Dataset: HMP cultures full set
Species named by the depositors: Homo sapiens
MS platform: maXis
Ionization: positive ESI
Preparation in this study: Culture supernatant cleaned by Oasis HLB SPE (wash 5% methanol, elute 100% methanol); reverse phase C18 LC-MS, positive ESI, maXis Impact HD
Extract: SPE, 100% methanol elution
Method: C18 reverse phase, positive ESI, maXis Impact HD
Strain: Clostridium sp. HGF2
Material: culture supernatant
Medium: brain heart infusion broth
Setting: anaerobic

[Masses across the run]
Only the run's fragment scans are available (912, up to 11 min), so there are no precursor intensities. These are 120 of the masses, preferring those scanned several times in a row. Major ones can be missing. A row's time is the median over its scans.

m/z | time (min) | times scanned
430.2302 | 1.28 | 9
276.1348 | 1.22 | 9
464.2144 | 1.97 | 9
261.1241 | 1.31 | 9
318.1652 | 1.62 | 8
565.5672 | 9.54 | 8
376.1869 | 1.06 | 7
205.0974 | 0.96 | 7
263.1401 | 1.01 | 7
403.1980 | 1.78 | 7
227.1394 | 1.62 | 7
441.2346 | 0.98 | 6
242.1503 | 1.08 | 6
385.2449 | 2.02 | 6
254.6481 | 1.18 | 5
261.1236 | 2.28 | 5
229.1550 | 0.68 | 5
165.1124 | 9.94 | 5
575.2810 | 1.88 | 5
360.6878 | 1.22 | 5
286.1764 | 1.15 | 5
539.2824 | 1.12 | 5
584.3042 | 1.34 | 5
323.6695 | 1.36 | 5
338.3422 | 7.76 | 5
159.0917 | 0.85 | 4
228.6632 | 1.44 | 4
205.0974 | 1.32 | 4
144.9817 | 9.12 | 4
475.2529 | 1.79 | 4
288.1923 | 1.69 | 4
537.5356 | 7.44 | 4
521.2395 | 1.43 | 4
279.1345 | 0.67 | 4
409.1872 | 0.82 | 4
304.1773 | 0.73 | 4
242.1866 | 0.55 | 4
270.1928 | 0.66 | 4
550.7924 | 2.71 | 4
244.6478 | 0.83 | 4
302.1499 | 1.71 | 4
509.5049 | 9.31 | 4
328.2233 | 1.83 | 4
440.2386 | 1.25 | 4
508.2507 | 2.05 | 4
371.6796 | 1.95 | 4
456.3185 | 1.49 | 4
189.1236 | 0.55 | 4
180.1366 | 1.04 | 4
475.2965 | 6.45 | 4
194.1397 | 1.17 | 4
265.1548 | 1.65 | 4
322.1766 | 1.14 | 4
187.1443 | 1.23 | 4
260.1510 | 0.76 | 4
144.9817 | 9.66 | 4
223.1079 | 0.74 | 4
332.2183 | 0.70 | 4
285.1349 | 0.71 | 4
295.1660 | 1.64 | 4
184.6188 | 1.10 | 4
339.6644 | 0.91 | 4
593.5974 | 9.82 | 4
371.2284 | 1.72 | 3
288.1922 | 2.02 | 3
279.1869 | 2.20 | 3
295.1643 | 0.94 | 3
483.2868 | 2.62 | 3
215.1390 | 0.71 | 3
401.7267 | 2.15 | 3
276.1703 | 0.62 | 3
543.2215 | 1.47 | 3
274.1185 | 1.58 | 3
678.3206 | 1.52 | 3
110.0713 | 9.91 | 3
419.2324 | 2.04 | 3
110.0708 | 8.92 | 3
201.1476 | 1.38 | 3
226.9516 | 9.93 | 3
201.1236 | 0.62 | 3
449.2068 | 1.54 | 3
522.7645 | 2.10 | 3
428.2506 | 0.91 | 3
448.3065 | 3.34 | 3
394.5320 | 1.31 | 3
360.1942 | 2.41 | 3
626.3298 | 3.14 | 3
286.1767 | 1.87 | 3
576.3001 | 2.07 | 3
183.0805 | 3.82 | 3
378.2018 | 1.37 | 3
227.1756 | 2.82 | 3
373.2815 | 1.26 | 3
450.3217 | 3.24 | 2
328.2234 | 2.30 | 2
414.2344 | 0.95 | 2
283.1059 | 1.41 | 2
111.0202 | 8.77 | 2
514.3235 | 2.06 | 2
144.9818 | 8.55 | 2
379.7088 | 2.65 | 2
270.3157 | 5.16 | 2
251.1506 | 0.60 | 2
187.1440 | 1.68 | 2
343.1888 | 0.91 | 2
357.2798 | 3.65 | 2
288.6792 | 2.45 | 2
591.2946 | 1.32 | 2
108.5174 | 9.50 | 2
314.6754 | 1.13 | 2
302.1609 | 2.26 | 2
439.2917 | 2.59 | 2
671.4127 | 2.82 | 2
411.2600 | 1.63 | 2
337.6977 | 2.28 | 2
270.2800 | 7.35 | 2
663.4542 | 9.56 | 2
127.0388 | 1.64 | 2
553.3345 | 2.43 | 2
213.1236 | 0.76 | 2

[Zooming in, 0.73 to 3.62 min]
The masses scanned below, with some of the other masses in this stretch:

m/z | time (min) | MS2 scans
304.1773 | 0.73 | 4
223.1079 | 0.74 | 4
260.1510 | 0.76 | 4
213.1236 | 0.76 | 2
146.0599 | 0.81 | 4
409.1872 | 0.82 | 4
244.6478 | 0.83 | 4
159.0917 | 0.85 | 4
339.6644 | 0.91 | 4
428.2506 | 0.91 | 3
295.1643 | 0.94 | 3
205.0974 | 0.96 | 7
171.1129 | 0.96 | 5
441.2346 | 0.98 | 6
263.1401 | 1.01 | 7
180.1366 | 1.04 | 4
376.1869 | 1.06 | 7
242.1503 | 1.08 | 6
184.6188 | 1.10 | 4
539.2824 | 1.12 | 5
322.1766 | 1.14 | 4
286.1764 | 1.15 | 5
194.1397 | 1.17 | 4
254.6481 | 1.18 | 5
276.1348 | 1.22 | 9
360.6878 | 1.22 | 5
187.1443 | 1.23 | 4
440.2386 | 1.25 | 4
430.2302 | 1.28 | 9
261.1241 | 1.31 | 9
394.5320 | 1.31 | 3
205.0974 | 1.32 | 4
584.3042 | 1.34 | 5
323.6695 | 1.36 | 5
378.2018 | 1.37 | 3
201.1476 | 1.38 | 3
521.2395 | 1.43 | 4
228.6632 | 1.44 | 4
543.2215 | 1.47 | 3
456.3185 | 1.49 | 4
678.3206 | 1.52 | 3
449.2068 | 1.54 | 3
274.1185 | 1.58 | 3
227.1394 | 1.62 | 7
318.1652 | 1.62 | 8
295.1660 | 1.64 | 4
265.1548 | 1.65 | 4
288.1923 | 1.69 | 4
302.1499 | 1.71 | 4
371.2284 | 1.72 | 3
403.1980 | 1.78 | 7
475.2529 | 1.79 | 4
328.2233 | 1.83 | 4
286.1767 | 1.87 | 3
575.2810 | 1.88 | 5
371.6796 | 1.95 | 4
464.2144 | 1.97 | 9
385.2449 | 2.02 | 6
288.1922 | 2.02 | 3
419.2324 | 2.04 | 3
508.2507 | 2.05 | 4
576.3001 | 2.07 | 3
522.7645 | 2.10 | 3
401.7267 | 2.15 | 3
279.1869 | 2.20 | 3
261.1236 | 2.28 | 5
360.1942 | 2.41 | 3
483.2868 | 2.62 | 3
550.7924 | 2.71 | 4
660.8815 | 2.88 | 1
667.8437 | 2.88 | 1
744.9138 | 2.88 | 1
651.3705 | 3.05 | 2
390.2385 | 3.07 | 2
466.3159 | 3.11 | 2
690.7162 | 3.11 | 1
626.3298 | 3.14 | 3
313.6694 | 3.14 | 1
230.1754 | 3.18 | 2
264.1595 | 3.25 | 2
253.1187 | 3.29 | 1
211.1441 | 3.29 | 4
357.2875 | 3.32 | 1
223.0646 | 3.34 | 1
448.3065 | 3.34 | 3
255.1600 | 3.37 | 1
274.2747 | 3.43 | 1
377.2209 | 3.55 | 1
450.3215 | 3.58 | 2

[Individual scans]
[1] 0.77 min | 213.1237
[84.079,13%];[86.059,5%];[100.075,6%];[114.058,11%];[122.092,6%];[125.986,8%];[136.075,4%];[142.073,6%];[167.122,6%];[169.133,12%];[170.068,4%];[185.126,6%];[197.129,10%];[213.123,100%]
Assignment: Neutral losses: CO2 to 169.133. Best ion formula, uncertain: C10H17N2O3+.

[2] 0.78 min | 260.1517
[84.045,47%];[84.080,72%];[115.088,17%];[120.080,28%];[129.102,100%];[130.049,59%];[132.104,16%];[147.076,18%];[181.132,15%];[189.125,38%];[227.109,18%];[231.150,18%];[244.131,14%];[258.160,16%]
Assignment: Fragments with one fitting formula: 84.080 C5H10N+, 84.045 C4H6NO+. Commonly read as 84.080 (lysine or pipecolate immonium), 84.045 (glutamate or glutamine fragment), though other structures fit. No confident formula. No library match.

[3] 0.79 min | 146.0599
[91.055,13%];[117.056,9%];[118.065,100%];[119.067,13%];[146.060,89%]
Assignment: Neutral losses: CO to 118.065. Ion formula C9H8NO+; adduct and structure open. This scan alone may not settle the call.

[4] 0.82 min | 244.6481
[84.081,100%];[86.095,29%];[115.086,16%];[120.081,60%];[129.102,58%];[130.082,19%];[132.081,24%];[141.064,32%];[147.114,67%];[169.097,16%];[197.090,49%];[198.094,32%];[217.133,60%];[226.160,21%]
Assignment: No confident formula. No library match.

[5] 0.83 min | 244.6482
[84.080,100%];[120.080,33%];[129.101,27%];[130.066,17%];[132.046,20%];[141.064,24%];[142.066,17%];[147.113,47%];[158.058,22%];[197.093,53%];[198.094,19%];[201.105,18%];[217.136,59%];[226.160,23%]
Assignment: No confident formula. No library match.

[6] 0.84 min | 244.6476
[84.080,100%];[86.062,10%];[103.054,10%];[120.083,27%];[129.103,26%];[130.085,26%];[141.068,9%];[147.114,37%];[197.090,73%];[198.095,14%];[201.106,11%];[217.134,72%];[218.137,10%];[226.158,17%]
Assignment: No confident formula. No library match.

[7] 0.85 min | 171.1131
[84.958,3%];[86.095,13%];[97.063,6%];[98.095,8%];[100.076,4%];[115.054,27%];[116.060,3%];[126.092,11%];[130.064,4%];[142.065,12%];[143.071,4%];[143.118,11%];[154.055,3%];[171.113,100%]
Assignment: Neutral losses: CO to 143.118, CH3NO to 126.092. Likely formula C8H14N2O2 ([M+H]+, ion C8H15N2O2+).

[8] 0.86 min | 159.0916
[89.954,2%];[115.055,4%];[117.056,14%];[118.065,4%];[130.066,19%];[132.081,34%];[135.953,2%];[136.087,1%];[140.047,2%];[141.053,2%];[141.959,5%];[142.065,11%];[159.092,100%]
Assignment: Neutral losses: NH3 to 142.065, HCN to 132.081. Ion formula C10H11N2+; adduct and structure open. This scan alone may not settle the call.
Chance of each structure: 17% 1,2,3,4-tetrahydropyrrolo[2,3-b]indole, c1ccc2c3c([nH]c2c1)NCC3 as [M+H]+; 3% 2-amino-1-(1H-indol-3-yl)ethanol, NCC(O)c1c[nH]c2ccccc12 as [M+H-H2O]+; 80% other

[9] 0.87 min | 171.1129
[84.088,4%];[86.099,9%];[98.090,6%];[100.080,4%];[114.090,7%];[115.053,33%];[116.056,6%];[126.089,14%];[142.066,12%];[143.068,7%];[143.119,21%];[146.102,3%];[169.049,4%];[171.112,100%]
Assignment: Likely formula C8H14N2O2 ([M+H]+, ion C8H15N2O2+).

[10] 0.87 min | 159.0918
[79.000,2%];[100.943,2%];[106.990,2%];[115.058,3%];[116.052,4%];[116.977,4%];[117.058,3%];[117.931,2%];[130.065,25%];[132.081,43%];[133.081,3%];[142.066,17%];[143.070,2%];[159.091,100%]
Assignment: Neutral losses: NH3 to 142.066, HCN to 132.081. Ion formula C10H11N2+; adduct and structure open. This scan alone may not settle the call.
Chance of each structure: 17% 1,2,3,4-tetrahydropyrrolo[2,3-b]indole, c1ccc2c3c([nH]c2c1)NCC3 as [M+H]+; 3% 2-amino-1-(1H-indol-3-yl)ethanol, NCC(O)c1c[nH]c2ccccc12 as [M+H-H2O]+; 80% other

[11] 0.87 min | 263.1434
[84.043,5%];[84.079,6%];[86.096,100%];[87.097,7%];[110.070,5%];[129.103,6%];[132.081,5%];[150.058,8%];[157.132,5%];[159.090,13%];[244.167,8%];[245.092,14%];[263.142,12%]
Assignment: Likely formula C11H22N2O3S ([M+H]+, ion C11H23N2O3S+). Likely class: Carboxylic acids and derivatives.

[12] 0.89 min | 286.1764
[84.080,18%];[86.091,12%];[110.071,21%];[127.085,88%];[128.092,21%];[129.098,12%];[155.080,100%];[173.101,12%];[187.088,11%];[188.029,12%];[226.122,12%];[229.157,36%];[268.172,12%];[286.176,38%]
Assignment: Ion formula C13H24N3O4+; adduct and structure open. This scan alone may not settle the call.

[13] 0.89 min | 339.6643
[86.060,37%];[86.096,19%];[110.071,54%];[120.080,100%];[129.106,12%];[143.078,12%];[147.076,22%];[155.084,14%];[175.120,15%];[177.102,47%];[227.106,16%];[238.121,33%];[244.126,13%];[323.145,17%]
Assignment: Fragments with one fitting formula: 86.096 C5H12N+, 86.060 C4H8NO+. Commonly read as 86.096 (leucine or isoleucine immonium), though other structures fit. No confident formula. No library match.

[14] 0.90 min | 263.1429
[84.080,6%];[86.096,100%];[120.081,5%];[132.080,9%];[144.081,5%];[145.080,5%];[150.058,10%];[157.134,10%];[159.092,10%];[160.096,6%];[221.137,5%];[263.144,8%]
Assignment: [M+H]+ of C11H22N2O3S; a weak lead is H-Ile-Met-OH, CCC(C)C(N)C(=O)NC(CCSC)C(=O)O or something close to it. Likely class: Carboxylic acids and derivatives.
Chance of each structure for C11H22N2O3S [M+H]+: 8% H-Ile-Met-OH, CCC(C)C(N)C(=O)NC(CCSC)C(=O)O; 7% Leu-met, CSCCC(NC(=O)C(N)CC(C)C)C(=O)O; 85% other

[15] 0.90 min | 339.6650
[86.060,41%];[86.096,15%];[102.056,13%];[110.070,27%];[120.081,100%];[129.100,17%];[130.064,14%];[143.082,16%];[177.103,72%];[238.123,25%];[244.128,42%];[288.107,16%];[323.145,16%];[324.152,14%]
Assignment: Fragments with one fitting formula: 86.096 C5H12N+, 86.060 C4H8NO+. No confident formula. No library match.

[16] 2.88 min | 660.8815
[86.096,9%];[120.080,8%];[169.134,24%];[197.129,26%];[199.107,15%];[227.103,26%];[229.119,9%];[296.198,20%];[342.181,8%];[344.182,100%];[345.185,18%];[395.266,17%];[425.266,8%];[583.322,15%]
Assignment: Fragments with one fitting formula: 86.096 C5H12N+. No confident formula. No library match.

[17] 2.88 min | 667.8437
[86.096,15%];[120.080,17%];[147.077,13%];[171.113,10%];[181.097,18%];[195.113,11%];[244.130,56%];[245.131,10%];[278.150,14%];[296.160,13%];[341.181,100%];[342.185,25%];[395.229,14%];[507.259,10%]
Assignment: Fragments with one fitting formula: 86.096 C5H12N+. Commonly read as 86.096 (leucine or isoleucine immonium), though other structures fit. No confident formula. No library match.

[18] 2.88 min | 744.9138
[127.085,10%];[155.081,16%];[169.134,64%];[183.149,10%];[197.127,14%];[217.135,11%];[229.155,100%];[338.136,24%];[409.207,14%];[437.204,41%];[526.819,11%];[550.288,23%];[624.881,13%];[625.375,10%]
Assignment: No confident formula. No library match.

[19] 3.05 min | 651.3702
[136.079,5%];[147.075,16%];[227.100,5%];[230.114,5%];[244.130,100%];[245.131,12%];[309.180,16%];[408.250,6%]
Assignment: Likely formula C31H50N6O9 ([M+H]+, ion C31H51N6O9+).

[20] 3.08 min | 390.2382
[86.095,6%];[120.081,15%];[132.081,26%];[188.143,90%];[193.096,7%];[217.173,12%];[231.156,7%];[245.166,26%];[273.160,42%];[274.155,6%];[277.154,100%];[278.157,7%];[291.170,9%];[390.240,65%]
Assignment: Best ion formula, uncertain: C21H32N3O4+.

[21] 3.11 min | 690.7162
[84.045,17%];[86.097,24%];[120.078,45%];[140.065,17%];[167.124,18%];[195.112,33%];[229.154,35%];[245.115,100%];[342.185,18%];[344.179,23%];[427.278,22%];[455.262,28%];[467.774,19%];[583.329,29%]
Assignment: Fragments with one fitting formula: 86.097 C5H12N+, 84.045 C4H6NO+. Commonly read as 86.097 (leucine or isoleucine immonium), 84.045 (glutamate or glutamine fragment), though other structures fit. No confident formula. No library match.

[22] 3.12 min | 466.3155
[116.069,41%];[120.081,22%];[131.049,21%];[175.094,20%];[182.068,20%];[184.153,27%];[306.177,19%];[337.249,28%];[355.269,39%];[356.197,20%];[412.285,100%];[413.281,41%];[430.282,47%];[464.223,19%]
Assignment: Neutral losses: 3 H2O to 412.285. Best ion formula, uncertain: C26H44NO6+.

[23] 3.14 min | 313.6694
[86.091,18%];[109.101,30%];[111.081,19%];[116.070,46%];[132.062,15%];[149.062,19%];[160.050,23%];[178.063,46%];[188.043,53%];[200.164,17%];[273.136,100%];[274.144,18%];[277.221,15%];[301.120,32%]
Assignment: Fragments with one fitting formula: 111.081 C7H11O+, 109.101 C8H13+. No confident formula. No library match.

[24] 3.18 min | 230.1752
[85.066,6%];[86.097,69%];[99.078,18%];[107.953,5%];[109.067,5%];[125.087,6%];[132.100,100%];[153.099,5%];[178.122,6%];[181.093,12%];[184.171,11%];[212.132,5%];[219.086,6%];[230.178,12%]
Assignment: Likely formula C12H23NO3 ([M+H]+, ion C12H24NO3+). Likely class: Carboxylic acids and derivatives. This scan alone may not settle the call.

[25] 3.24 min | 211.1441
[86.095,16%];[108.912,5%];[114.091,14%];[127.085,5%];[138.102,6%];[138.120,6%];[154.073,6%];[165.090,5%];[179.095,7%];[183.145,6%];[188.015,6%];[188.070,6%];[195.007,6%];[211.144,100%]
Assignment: [M+H]+ of C11H18N2O2; a weak lead is Cyclo(proline-leucine), CC(C)CC1NC(=O)C2CCCN2C1=O or something close to it. Likely class: Carboxylic acids and derivatives.
Chance of each structure for C11H18N2O2 [M+H]+: 39% Cyclo(proline-leucine), CC(C)CC1NC(=O)C2CCCN2C1=O; 5% CCCCC1NC(=O)C2CCCN2C1=O; 56% other

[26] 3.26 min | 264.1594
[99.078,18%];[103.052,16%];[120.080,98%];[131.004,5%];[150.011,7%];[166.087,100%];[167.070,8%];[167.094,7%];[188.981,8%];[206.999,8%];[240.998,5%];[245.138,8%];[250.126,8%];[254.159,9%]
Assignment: Likely formula C15H21NO3 ([M+H]+, ion C15H22NO3+). This scan alone may not settle the call.
Chance of each structure for C15H21NO3 [M+H]+: 12% 2-(4-methylpentanoylamino)-3-phenylpropanoic acid, CC(C)CCC(=O)NC(Cc1ccccc1)C(=O)O; 5% Phe-C6:0, CCCCCC(=O)NC(Cc1ccccc1)C(=O)O; 83% other

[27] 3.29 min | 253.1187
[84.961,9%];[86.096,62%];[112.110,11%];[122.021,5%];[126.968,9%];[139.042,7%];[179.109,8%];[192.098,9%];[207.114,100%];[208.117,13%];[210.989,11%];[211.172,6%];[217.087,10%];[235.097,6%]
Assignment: Neutral losses: CH2O2 to 207.114. Likely formula C12H16N2O4 ([M+H]+, ion C12H17N2O4+). This scan alone may not settle the call.

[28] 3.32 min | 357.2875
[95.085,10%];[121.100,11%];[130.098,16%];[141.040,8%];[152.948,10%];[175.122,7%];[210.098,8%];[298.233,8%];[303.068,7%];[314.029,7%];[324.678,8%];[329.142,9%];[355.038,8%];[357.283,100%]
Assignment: Ion formula C18H37N4O3+; adduct and structure open. This scan alone may not settle the call.

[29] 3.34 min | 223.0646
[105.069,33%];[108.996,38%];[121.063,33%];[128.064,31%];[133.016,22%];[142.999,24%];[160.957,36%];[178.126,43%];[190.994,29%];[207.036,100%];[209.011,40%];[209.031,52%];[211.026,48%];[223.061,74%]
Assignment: Likely siloxane background ion. This scan alone may not settle the call.

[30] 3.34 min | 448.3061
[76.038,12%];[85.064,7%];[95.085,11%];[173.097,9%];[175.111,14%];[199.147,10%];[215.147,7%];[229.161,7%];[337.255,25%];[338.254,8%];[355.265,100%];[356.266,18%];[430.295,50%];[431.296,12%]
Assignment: Neutral losses: H2O to 430.295. Ion formula C26H42NO5+; adduct and structure open. This scan alone may not settle the call.

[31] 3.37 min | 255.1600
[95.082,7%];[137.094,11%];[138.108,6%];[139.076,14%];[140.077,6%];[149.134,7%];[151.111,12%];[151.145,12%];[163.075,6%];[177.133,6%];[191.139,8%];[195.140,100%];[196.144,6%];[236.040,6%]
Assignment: Ion formula C14H23O4+; adduct and structure open. This scan alone may not settle the call. Much of the strong signal is not assigned to this ion.

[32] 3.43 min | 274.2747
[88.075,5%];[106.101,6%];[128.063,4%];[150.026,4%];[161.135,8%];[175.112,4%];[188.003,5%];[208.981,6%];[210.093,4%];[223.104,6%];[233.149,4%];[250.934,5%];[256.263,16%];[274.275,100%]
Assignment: Neutral losses: H2O to 256.263. Ion formula C16H36NO2+; adduct and structure open.

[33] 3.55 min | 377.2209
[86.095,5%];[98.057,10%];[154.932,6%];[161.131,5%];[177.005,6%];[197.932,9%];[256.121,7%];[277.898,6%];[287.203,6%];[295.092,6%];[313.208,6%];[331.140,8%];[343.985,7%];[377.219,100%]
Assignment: Best ion formula, uncertain: C22H30N2NaO2+. This ion alone may not settle the call.

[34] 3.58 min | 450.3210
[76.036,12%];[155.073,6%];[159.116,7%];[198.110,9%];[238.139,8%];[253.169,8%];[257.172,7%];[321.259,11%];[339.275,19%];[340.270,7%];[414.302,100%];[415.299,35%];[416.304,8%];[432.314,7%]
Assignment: Tentatively glycodeoxycholic acid, CC(CCC(=O)NCC(=O)O)C1CCC2C3CCC4CC(O)CCC4(C)C3CC(O)C12C (C26H43NO5, [M+H]+). Likely class: Steroids and steroid derivatives.
Chance of each structure for C26H43NO5 [M+H]+: 58% glycodeoxycholic acid, CC(CCC(=O)NCC(=O)O)C1CCC2C3CCC4CC(O)CCC4(C)C3CC(O)C12C; 42% other

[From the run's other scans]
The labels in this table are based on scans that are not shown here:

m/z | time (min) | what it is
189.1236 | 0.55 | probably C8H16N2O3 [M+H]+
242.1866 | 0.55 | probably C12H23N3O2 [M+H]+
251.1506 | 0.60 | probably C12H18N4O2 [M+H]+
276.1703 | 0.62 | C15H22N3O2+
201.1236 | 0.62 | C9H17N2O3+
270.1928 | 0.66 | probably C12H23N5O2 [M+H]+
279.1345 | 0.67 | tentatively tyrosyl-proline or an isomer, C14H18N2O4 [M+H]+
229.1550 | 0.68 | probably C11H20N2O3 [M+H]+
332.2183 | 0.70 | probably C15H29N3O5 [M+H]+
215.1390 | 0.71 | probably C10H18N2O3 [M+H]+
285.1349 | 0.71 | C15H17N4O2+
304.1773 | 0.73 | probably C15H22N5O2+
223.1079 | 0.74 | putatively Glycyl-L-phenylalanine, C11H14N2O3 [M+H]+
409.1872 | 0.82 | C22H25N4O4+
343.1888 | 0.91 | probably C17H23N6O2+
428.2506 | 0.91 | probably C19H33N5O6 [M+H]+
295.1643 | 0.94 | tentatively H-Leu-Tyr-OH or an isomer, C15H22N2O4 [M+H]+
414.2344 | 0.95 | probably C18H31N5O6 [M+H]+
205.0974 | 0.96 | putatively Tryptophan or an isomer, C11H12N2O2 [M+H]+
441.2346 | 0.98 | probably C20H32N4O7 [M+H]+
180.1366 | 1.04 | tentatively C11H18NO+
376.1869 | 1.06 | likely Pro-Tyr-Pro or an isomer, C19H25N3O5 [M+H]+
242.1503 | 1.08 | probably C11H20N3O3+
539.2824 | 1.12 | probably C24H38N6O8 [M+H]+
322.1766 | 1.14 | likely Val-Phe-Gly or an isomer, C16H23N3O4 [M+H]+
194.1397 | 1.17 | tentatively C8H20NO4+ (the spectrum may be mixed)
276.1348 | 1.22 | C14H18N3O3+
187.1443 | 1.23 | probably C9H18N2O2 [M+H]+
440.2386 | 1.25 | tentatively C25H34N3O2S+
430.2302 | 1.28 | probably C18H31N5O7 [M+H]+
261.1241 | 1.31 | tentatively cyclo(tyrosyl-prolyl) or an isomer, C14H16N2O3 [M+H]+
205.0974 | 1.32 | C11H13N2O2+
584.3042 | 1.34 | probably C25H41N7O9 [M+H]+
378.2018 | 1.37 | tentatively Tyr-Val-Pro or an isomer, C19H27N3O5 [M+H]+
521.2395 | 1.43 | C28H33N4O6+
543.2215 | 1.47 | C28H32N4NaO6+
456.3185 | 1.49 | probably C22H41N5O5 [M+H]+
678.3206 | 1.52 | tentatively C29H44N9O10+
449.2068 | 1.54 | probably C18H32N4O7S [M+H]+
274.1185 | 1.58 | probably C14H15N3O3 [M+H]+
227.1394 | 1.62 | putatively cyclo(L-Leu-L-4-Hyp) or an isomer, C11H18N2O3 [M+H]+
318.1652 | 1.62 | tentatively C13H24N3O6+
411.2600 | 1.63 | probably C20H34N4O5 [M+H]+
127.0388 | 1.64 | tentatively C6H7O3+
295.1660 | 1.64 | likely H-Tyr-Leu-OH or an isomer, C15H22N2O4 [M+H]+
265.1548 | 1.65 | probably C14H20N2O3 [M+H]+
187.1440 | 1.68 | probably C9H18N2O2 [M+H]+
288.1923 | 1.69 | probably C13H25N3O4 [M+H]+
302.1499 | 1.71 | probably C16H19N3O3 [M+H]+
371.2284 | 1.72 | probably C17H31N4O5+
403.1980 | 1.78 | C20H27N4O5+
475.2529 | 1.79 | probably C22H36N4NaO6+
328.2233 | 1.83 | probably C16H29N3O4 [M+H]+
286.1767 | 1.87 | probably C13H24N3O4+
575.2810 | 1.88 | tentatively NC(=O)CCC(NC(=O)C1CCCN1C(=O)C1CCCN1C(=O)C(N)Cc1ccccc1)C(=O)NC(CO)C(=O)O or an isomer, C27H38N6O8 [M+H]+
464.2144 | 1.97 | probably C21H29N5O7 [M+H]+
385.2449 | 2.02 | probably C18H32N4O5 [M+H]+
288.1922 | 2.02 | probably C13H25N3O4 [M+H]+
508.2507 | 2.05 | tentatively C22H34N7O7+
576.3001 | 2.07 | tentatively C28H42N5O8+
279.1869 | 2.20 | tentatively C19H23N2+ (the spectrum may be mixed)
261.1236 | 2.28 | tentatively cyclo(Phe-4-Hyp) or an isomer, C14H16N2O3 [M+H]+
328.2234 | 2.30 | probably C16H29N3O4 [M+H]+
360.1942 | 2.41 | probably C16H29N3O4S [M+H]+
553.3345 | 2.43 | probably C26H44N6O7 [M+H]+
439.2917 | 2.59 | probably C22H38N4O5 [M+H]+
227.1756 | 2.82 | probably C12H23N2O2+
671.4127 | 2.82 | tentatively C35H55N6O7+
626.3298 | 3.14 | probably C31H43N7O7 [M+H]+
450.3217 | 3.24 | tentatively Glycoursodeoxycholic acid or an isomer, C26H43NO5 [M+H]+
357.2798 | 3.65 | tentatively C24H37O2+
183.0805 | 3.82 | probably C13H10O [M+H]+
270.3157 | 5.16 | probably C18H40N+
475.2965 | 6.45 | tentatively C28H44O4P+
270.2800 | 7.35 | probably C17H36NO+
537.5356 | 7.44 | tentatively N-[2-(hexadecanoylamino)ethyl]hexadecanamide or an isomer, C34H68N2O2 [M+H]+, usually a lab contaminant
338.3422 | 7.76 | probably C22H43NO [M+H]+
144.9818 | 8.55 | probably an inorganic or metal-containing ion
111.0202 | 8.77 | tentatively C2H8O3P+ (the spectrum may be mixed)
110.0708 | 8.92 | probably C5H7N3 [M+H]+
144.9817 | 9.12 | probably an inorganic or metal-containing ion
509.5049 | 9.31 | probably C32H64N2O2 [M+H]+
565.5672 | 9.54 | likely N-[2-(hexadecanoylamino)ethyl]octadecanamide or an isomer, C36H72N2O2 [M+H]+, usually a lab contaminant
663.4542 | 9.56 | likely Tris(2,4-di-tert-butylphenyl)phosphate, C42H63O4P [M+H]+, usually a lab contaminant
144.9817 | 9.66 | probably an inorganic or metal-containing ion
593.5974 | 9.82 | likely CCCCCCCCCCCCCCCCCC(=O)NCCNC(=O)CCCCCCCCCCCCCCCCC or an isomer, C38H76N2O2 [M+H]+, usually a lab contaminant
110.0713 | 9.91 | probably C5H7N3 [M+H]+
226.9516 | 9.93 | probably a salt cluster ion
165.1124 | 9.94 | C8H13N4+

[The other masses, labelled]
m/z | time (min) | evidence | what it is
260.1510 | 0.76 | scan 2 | unknown
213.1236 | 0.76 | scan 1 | tentatively C10H17N2O3+
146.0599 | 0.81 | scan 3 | probably C9H8NO+
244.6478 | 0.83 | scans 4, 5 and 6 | unknown
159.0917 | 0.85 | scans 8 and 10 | probably C10H11N2+
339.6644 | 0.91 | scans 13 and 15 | unknown
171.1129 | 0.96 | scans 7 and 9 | probably C8H14N2O2 [M+H]+
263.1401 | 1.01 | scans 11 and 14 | tentatively H-Ile-Met-OH or an isomer, C11H22N2O3S [M+H]+
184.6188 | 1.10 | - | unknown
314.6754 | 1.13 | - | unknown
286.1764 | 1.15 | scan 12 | probably C13H24N3O4+
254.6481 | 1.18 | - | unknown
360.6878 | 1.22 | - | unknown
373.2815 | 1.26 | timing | probably [2M+H]+ of the molecule that gives 187.1443 (C9H18N2O2)
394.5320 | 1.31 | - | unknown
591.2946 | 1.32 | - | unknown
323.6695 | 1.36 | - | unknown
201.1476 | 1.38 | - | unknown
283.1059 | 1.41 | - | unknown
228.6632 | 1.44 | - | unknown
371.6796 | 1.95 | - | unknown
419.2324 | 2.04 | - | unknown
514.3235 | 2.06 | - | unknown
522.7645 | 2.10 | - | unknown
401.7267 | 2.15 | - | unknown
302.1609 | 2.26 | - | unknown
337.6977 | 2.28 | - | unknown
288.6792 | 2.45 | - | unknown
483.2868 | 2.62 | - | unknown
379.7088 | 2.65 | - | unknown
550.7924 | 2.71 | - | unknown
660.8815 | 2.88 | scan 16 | unknown
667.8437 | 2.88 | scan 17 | unknown
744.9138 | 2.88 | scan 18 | unknown
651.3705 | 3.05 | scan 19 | probably C31H50N6O9 [M+H]+
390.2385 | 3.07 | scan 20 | tentatively C21H32N3O4+
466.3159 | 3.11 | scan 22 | tentatively C26H44NO6+
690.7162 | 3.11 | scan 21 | unknown
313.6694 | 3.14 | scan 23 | unknown
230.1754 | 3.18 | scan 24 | probably C12H23NO3 [M+H]+
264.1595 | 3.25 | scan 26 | probably C15H21NO3 [M+H]+
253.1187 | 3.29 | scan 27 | probably C12H16N2O4 [M+H]+
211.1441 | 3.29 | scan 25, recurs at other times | tentatively Cyclo(proline-leucine) or an isomer, C11H18N2O2 [M+H]+ (perhaps background, or a peak's tail)
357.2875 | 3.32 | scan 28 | probably C18H37N4O3+
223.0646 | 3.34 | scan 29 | probably a siloxane background ion
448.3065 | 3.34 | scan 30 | probably C26H42NO5+
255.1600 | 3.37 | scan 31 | probably C14H23O4+ (the spectrum may be mixed)
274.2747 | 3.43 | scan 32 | probably C16H36NO2+
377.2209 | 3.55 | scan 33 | tentatively C22H30N2NaO2+
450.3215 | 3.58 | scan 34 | tentatively glycodeoxycholic acid, C26H43NO5 [M+H]+
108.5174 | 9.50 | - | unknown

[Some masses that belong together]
- At 1.23 min, 2 masses probably come from one molecule, C9H18N2O2: 187.1443 [M+H]+ and 373.2815 [2M+H]+.